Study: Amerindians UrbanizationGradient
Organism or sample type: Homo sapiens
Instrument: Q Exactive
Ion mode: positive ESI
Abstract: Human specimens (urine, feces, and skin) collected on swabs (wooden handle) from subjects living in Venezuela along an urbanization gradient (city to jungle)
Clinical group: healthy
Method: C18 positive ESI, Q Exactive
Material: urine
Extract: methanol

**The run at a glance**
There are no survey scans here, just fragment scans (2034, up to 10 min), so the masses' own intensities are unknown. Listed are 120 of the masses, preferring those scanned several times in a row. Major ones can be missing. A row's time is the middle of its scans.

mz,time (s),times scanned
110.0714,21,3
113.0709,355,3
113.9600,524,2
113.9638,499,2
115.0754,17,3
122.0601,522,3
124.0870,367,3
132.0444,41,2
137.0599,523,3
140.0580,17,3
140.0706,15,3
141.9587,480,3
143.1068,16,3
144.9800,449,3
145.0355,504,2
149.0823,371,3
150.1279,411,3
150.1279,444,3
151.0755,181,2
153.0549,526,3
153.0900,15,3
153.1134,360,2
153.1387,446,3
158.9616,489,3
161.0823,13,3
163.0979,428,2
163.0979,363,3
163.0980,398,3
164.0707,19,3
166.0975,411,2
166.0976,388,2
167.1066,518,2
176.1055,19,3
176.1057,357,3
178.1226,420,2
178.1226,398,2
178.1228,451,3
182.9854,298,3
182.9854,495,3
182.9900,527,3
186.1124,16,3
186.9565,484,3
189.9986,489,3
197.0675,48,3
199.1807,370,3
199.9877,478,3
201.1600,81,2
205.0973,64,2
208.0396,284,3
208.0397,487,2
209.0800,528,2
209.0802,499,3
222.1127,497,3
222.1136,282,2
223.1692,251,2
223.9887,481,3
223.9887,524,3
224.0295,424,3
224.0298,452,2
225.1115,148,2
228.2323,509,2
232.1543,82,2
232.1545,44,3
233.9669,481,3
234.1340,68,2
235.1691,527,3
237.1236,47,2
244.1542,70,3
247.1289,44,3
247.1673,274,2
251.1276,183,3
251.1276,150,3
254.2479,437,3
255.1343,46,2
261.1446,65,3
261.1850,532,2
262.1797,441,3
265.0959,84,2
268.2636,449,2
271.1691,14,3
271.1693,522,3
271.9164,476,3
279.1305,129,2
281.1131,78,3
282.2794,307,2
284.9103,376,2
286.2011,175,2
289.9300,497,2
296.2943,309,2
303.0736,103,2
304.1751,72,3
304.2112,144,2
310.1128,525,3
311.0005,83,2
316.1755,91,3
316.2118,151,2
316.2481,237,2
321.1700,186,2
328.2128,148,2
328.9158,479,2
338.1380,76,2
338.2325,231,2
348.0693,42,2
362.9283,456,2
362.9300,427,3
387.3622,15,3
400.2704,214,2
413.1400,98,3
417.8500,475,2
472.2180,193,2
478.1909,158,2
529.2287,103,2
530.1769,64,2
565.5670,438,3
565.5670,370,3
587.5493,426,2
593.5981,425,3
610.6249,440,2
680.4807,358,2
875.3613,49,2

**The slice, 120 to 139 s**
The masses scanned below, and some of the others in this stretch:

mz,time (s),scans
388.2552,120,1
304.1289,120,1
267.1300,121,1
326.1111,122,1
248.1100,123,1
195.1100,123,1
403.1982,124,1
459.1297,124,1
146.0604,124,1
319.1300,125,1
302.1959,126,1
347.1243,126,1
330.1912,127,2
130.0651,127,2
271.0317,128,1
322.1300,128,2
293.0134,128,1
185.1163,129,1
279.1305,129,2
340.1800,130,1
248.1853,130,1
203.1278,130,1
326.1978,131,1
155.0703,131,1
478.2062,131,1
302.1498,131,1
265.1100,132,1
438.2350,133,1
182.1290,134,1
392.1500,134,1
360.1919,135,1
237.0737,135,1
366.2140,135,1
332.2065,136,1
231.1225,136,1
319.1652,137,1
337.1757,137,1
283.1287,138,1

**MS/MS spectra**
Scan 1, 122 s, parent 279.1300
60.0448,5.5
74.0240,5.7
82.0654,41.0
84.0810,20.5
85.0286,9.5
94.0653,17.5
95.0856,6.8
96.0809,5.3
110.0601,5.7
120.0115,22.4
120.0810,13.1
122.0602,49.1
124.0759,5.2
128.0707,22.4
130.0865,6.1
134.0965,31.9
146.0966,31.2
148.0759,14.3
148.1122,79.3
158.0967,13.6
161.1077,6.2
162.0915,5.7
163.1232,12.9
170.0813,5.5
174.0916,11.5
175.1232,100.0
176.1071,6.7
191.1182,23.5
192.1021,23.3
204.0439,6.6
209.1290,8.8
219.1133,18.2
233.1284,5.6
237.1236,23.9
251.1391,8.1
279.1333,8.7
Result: By mass alone: 163.1232 C10H15N2+, 148.1122 C10H14N+, 134.0965 C9H12N+, 130.0865 C6H12NO2+, 124.0759 C7H10NO+, 122.0602 C7H8NO+, 120.0810 C8H10N+, 96.0809 C6H10N+, 95.0856 C7H11+, 94.0653 C6H8N+, 85.0286 C4H5O2+, 84.0810 C5H10N+, 82.0654 C5H8N+, 74.0240 C2H4NO2+, 60.0448 C2H6NO+. Often a marker: 84.0810 (lysine or pipecolate immonium); isomers are possible.

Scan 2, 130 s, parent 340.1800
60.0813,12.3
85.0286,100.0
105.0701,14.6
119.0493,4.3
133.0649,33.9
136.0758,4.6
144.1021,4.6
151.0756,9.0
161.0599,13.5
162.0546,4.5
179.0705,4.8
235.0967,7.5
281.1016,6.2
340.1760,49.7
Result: By mass alone: 105.0701 C8H9+, 85.0286 C4H5O2+, 60.0813 C3H10N+. Often a marker: 85.0286 (the acylcarnitine marker); isomers are possible.

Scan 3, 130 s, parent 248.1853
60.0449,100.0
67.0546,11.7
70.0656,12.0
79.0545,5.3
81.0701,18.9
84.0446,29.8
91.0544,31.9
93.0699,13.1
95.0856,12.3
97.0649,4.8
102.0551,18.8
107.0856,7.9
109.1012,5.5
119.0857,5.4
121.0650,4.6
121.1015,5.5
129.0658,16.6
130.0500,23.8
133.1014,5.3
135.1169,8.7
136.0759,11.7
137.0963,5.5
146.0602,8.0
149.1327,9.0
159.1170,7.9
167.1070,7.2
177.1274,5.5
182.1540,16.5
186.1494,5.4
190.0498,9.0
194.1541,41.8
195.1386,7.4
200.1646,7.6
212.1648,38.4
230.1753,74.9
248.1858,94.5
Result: Tentatively the lipid SPB 12:1;O4 (C12H25NO4, [M+H]+). Estimated probability 0.55.
Peak assignments:
  60.0449 = C2H6NO+
  67.0546 = C5H7+
  70.0656 = C4H8N+
  79.0545 = C6H7+
  81.0701 = C6H9+
  84.0446 = C4H6NO+
  91.0544 = C7H7+
  93.0699 = C7H9+
  95.0856 = C7H11+
  97.0649 = C6H9O+
  102.0551 = C4H8NO2+
  107.0856 = C8H11+
  109.1012 = C8H13+
  119.0857 = C9H11+
  121.0650 = C8H9O+
  121.1015 = C9H13+
  130.0500 = C5H8NO3+
  133.1014 = C10H13+
  135.1169 = C10H15+
  136.0759 = C8H10NO+
  137.0963 = C9H13O+
  149.1327 = C11H17+
  159.1170 = C12H15+
  167.1070 = C10H15O2+
  177.1274 = C12H17O+
  182.1540 = C11H20NO+
  186.1494 = C10H20NO2+ (C2H6O2 lost)
  194.1541 = C12H20NO+ (3 H2O lost)
  195.1386 = C12H19O2+ (2 H2O + NH3 lost)
  200.1646 = C11H22NO2+ (CH4O2 lost)
  212.1648 = C12H22NO2+ (2 H2O lost)
  230.1753 = C12H24NO3+ (H2O lost)
  248.1858 = C12H26NO4+ precursor

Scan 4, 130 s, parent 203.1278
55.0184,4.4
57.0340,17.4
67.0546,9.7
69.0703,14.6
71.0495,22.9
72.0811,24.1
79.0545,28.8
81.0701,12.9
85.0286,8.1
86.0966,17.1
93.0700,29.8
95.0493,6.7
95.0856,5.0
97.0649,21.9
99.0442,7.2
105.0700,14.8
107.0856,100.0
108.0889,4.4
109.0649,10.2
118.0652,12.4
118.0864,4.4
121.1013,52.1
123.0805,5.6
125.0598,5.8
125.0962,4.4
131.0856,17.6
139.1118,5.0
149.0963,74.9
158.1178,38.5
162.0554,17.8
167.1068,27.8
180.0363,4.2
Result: Losses from the precursor: 2 H2O to 167.1068, 3 H2O to 149.0963. By mass alone: 158.1178 C8H16NO2+, 118.0652 C8H8N+, 99.0442 C5H7O2+, 97.0649 C6H9O+, 95.0856 C7H11+, 86.0966 C5H12N+, 85.0286 C4H5O2+, 81.0701 C6H9+, 72.0811 C4H10N+, 71.0495 C4H7O+, 69.0703 C5H9+, 67.0546 C5H7+, 57.0340 C3H5O+. Often a marker: 86.0966 (leucine or isoleucine immonium); isomers are possible.

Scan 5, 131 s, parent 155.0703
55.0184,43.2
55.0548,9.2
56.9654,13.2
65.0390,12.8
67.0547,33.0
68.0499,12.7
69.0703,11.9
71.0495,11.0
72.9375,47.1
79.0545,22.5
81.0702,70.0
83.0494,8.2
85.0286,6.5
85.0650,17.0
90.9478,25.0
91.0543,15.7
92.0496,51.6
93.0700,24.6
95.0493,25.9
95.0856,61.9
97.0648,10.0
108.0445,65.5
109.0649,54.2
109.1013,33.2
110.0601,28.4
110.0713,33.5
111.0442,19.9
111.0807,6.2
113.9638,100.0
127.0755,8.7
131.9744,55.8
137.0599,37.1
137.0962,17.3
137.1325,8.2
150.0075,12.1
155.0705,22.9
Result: Ion formula C8H11O3+; adduct and structure open.

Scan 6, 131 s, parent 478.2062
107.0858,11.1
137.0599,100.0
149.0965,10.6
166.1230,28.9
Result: By mass alone: 166.1230 C10H16NO+, 149.0965 C10H13O+, 107.0858 C8H11+.

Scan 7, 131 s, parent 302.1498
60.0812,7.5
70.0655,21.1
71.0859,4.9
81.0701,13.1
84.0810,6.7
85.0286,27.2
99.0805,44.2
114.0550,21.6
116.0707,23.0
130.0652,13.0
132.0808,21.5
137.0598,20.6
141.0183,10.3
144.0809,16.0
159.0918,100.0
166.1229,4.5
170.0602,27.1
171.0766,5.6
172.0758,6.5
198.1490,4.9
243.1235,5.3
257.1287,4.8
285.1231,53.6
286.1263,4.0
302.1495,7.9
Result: [M+H]+ of C16H19N3O3; probably trp-pro, NC(Cc1c[nH]c2ccccc12)C(=O)N1CCCC1C(=O)O or a near isomer. Estimated probability 0.89. Likely class: Carboxylic acids and derivatives.
Peak assignments:
  60.0812 = C3H10N+
  70.0655 = C4H8N+
  71.0859 = C5H11+
  81.0701 = C6H9+
  84.0810 = C5H10N+
  85.0286 = C4H5O2+
  99.0805 = C6H11O+
  114.0550 = C5H8NO2+
  116.0707 = C5H10NO2+
  130.0652 = C9H8N+
  132.0808 = C9H10N+
  137.0598 = C8H9O2+
  144.0809 = C10H10N+
  159.0918 = C10H11N2+
  166.1229 = C10H16NO+
  170.0602 = C11H8NO+
  171.0766 = C7H11N2O3+
  172.0758 = C11H10NO+
  257.1287 = C15H17N2O2+ (CH3NO lost)
  285.1231 = C16H17N2O3+ (NH3 lost)
  302.1495 = C16H20N3O3+ precursor

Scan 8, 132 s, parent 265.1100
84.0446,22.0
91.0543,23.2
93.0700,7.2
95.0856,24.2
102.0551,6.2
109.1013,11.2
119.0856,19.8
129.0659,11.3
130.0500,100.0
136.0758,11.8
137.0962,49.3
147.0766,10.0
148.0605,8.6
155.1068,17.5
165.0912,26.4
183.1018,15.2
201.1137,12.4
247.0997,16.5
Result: Losses from the precursor: H2O to 247.0997. By mass alone: 136.0758 C8H10NO+, 119.0856 C9H11+, 109.1013 C8H13+, 95.0856 C7H11+, 93.0700 C7H9+, 91.0543 C7H7+, 84.0446 C4H6NO+. Often a marker: 91.0543 (benzyl or tropylium), 84.0446 (glutamate or glutamine fragment); isomers are possible.

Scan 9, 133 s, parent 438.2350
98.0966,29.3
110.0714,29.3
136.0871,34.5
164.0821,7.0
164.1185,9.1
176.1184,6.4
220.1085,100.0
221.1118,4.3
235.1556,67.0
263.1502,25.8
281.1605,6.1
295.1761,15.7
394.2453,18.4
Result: Losses from the precursor: CO2 to 394.2453, C8H13NO5 to 235.1556. By mass alone: 136.0871 C7H10N3+, 110.0714 C5H8N3+, 98.0966 C6H12N+. Often a marker: 110.0714 (histidine immonium); isomers are possible. Ranked ion formulas (unconfirmed): C20H32N5O6+, score 0.16.

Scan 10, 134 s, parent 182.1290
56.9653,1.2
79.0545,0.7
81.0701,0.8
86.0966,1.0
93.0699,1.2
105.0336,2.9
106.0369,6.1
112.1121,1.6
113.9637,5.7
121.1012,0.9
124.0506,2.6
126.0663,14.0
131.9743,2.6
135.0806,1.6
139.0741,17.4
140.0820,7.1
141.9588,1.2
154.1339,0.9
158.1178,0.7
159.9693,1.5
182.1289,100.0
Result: C9H16N3O+; most likely C9H15N3O as [M+H]+. No structure assigned. Estimated probability 0.85.
Peak assignments:
  79.0545 = C6H7+
  81.0701 = C6H9+
  86.0966 = C5H12N+ (C4H4N2O lost)
  93.0699 = C7H9+ (C2H7N3O lost)
  112.1121 = C7H14N+ (C2H2N2O lost)
  124.0506 = C5H6N3O+ (C4H10 lost)
  126.0663 = C5H8N3O+ (C4H8 lost)
  139.0741 = C6H9N3O+•
  140.0820 = C6H10N3O+ (C3H6 lost)
  154.1339 = C8H16N3+ (CO lost)
  182.1289 = C9H16N3O+ precursor

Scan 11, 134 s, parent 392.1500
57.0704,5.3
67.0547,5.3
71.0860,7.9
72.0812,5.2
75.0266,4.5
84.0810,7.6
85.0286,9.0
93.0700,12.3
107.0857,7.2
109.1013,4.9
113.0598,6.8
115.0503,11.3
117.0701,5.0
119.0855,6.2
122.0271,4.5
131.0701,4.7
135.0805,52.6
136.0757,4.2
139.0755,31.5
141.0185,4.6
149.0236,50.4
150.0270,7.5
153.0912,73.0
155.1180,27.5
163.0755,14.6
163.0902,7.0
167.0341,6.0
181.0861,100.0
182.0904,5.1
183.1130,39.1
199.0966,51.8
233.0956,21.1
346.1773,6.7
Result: By mass alone: 119.0855 C9H11+, 117.0701 C9H9+, 115.0503 C4H7N2O2+, 107.0857 C8H11+, 93.0700 C7H9+, 85.0286 C4H5O2+, 84.0810 C5H10N+, 72.0812 C4H10N+, 71.0860 C5H11+, 67.0547 C5H7+, 57.0704 C4H9+.

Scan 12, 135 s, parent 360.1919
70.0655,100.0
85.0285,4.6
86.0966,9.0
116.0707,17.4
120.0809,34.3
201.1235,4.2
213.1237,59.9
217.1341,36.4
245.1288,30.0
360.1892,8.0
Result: [M+H]+ of C19H25N3O4; probably Phe-Pro-Pro, NC(Cc1ccccc1)C(=O)N1CCCC1C(=O)N1CCCC1C(=O)O or a near isomer. Estimated probability 0.74. Likely class: Polypeptides.
Peak assignments:
  70.0655 = C4H8N+
  85.0285 = C4H5O2+
  86.0966 = C5H12N+
  116.0707 = C5H10NO2+
  120.0809 = C8H10N+
  201.1235 = C9H17N2O3+
  213.1237 = C10H17N2O3+
  217.1341 = C13H17N2O+
  245.1288 = C14H17N2O2+
  360.1892 = C19H26N3O4+ precursor

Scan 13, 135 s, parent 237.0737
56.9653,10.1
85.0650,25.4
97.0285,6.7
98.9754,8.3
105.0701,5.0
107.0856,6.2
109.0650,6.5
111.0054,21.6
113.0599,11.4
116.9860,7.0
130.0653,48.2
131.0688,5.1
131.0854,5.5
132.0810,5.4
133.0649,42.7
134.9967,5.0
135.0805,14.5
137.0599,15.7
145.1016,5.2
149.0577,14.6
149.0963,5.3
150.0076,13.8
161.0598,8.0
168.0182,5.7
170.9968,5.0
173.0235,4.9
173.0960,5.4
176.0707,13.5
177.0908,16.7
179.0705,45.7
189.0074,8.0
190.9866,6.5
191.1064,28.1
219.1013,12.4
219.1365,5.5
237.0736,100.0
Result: Ion formula C10H14NaO5+; adduct and structure open. This ion alone may not settle the call. Estimated probability 0.92.
Peak assignments:
  85.0650 = C5H9O+
  97.0285 = C5H5O2+
  105.0701 = C8H9+
  107.0856 = C8H11+
  109.0650 = C7H9O+
  111.0054 = C3H4NaO3+
  113.0599 = C6H9O2+
  133.0649 = C9H9O+
  135.0805 = C9H11O+
  137.0599 = C8H9O2+
  149.0577 = C7H10NaO2+ (C3H4O3 lost)
  161.0598 = C10H9O2+
  179.0705 = C10H11O3+
  237.0736 = C10H14NaO5+ precursor

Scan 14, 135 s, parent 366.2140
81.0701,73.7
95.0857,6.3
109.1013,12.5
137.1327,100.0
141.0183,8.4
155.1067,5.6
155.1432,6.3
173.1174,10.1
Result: C16H32NO8+; most likely C16H28O8 as [M+NH4]+. No structure assigned. Estimated probability 0.86.
Peak assignments:
  81.0701 = C6H9+
  95.0857 = C7H11+
  109.1013 = C8H13+
  137.1327 = C10H17+
  141.0183 = C6H5O4+
  155.1067 = C9H15O2+
  155.1432 = C10H19O+
  173.1174 = C9H17O3+

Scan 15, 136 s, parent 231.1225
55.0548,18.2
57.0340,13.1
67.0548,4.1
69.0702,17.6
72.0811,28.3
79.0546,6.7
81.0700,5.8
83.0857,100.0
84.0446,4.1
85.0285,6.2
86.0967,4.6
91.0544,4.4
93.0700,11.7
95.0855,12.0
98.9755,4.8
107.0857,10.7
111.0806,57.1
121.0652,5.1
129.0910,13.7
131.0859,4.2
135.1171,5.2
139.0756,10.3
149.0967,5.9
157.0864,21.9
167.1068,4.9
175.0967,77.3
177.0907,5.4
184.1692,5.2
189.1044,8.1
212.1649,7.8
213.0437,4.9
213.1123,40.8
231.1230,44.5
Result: C11H19O5+; most likely C11H18O5 as [M+H]+. No structure assigned. Estimated probability 0.86.
Candidates for C11H18O5 [M+H]+, with the chance of each:
  8-(oxiran-2-ylmethoxy)-8-oxooctanoic acid, O=C(O)CCCCCCC(=O)OCC1CO1 28%
  something else 72%
Peak assignments:
  55.0548 = C4H7+
  57.0340 = C3H5O+
  67.0548 = C5H7+
  69.0702 = C5H9+
  79.0546 = C6H7+
  81.0700 = C6H9+
  83.0857 = C6H11+
  85.0285 = C4H5O2+
  91.0544 = C7H7+
  93.0700 = C7H9+
  95.0855 = C7H11+
  107.0857 = C8H11+
  111.0806 = C7H11O+
  121.0652 = C8H9O+
  129.0910 = C7H13O2+
  131.0859 = C10H11+
  135.1171 = C10H15+ (CH4O5 lost)
  139.0756 = C8H11O2+ (C3H8O3 lost)
  149.0967 = C10H13O+
  157.0864 = C8H13O3+ (C3H6O2 lost)
  167.1068 = C10H15O2+ (CH2O2 + H2O lost)
  175.0967 = C8H15O4+ (C3H4O lost)
  177.0907 = C11H13O2+ (3 H2O lost)
  213.1123 = C11H17O4+ (H2O lost)
  231.1230 = C11H19O5+ precursor

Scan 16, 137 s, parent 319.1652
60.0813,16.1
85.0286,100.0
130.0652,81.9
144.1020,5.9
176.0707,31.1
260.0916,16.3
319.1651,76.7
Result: [M+H]+ of C17H22N2O4; best candidate, uncertain: C[N+](C)(C)CC(CC(=O)[O-])OC(=O)Cc1c[nH]c2ccccc12. Estimated probability 0.63. Likely class: Indoles and derivatives.
Candidates for C17H22N2O4 [M+H]+, with the chance of each:
  C[N+](C)(C)CC(CC(=O)[O-])OC(=O)Cc1c[nH]c2ccccc12 63%
  something else 37%
Peak assignments:
  60.0813 = C3H10N+
  85.0286 = C4H5O2+
  130.0652 = C9H8N+
  144.1020 = C7H14NO2+
  176.0707 = C10H10NO2+
  260.0916 = C14H14NO4+ (C3H9N lost)
  319.1651 = C17H23N2O4+ precursor

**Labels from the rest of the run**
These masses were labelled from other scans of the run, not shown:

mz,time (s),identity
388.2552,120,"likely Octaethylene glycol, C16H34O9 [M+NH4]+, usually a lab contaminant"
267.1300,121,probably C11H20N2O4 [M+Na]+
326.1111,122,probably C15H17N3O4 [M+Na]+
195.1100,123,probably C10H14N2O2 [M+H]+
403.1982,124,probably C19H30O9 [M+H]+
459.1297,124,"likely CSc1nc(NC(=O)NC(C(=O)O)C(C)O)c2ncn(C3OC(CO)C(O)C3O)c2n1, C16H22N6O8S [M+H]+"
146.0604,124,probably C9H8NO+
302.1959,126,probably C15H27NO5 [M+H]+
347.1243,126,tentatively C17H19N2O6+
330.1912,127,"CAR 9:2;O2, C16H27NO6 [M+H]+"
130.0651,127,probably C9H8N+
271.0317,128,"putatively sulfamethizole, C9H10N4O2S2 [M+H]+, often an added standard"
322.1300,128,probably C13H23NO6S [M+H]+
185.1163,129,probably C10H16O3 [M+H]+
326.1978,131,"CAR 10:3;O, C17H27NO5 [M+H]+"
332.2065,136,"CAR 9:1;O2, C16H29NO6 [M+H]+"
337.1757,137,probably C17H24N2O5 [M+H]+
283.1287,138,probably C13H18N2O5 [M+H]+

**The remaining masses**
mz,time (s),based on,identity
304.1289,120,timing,probably [M+H]+ of the molecule that gives 326.1111 (C15H17N3O4)
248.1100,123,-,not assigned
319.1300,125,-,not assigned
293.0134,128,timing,"probably [M+Na]+ of the molecule that gives 271.0317 (putatively sulfamethizole), often an added standard"
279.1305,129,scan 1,not assigned
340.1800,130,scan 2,not assigned
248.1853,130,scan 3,"tentatively SPB 12:1;O4, C12H25NO4 [M+H]+"
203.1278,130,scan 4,not assigned
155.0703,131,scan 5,probably C8H11O3+
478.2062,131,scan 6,not assigned
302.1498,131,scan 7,"likely trp-pro or an isomer, C16H19N3O3 [M+H]+"
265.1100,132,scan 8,not assigned
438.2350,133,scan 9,not assigned
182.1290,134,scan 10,probably C9H15N3O [M+H]+
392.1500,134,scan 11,not assigned
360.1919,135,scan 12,"likely Phe-Pro-Pro or an isomer, C19H25N3O4 [M+H]+"
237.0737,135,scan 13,probably C10H14NaO5+
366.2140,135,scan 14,probably C16H28O8 [M+NH4]+
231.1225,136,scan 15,probably C11H18O5 [M+H]+
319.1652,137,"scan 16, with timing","tentatively C[N+](C)(C)CC(CC(=O)[O-])OC(=O)Cc1c[nH]c2ccccc12, C17H22N2O4 [M+H]+, though it may just be [M+H-H2O]+ of the molecule that gives 337.1757 (C17H24N2O5)"

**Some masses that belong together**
- At 122 s, 2 masses probably come from one molecule, C15H17N3O4: 326.1111 [M+Na]+ and 304.1289 [M+H]+.
- At 128 s, 2 masses probably come from one molecule, putatively sulfamethizole (C9H10N4O2S2), often an added standard: 271.0317 [M+H]+ and 293.0134 [M+Na]+.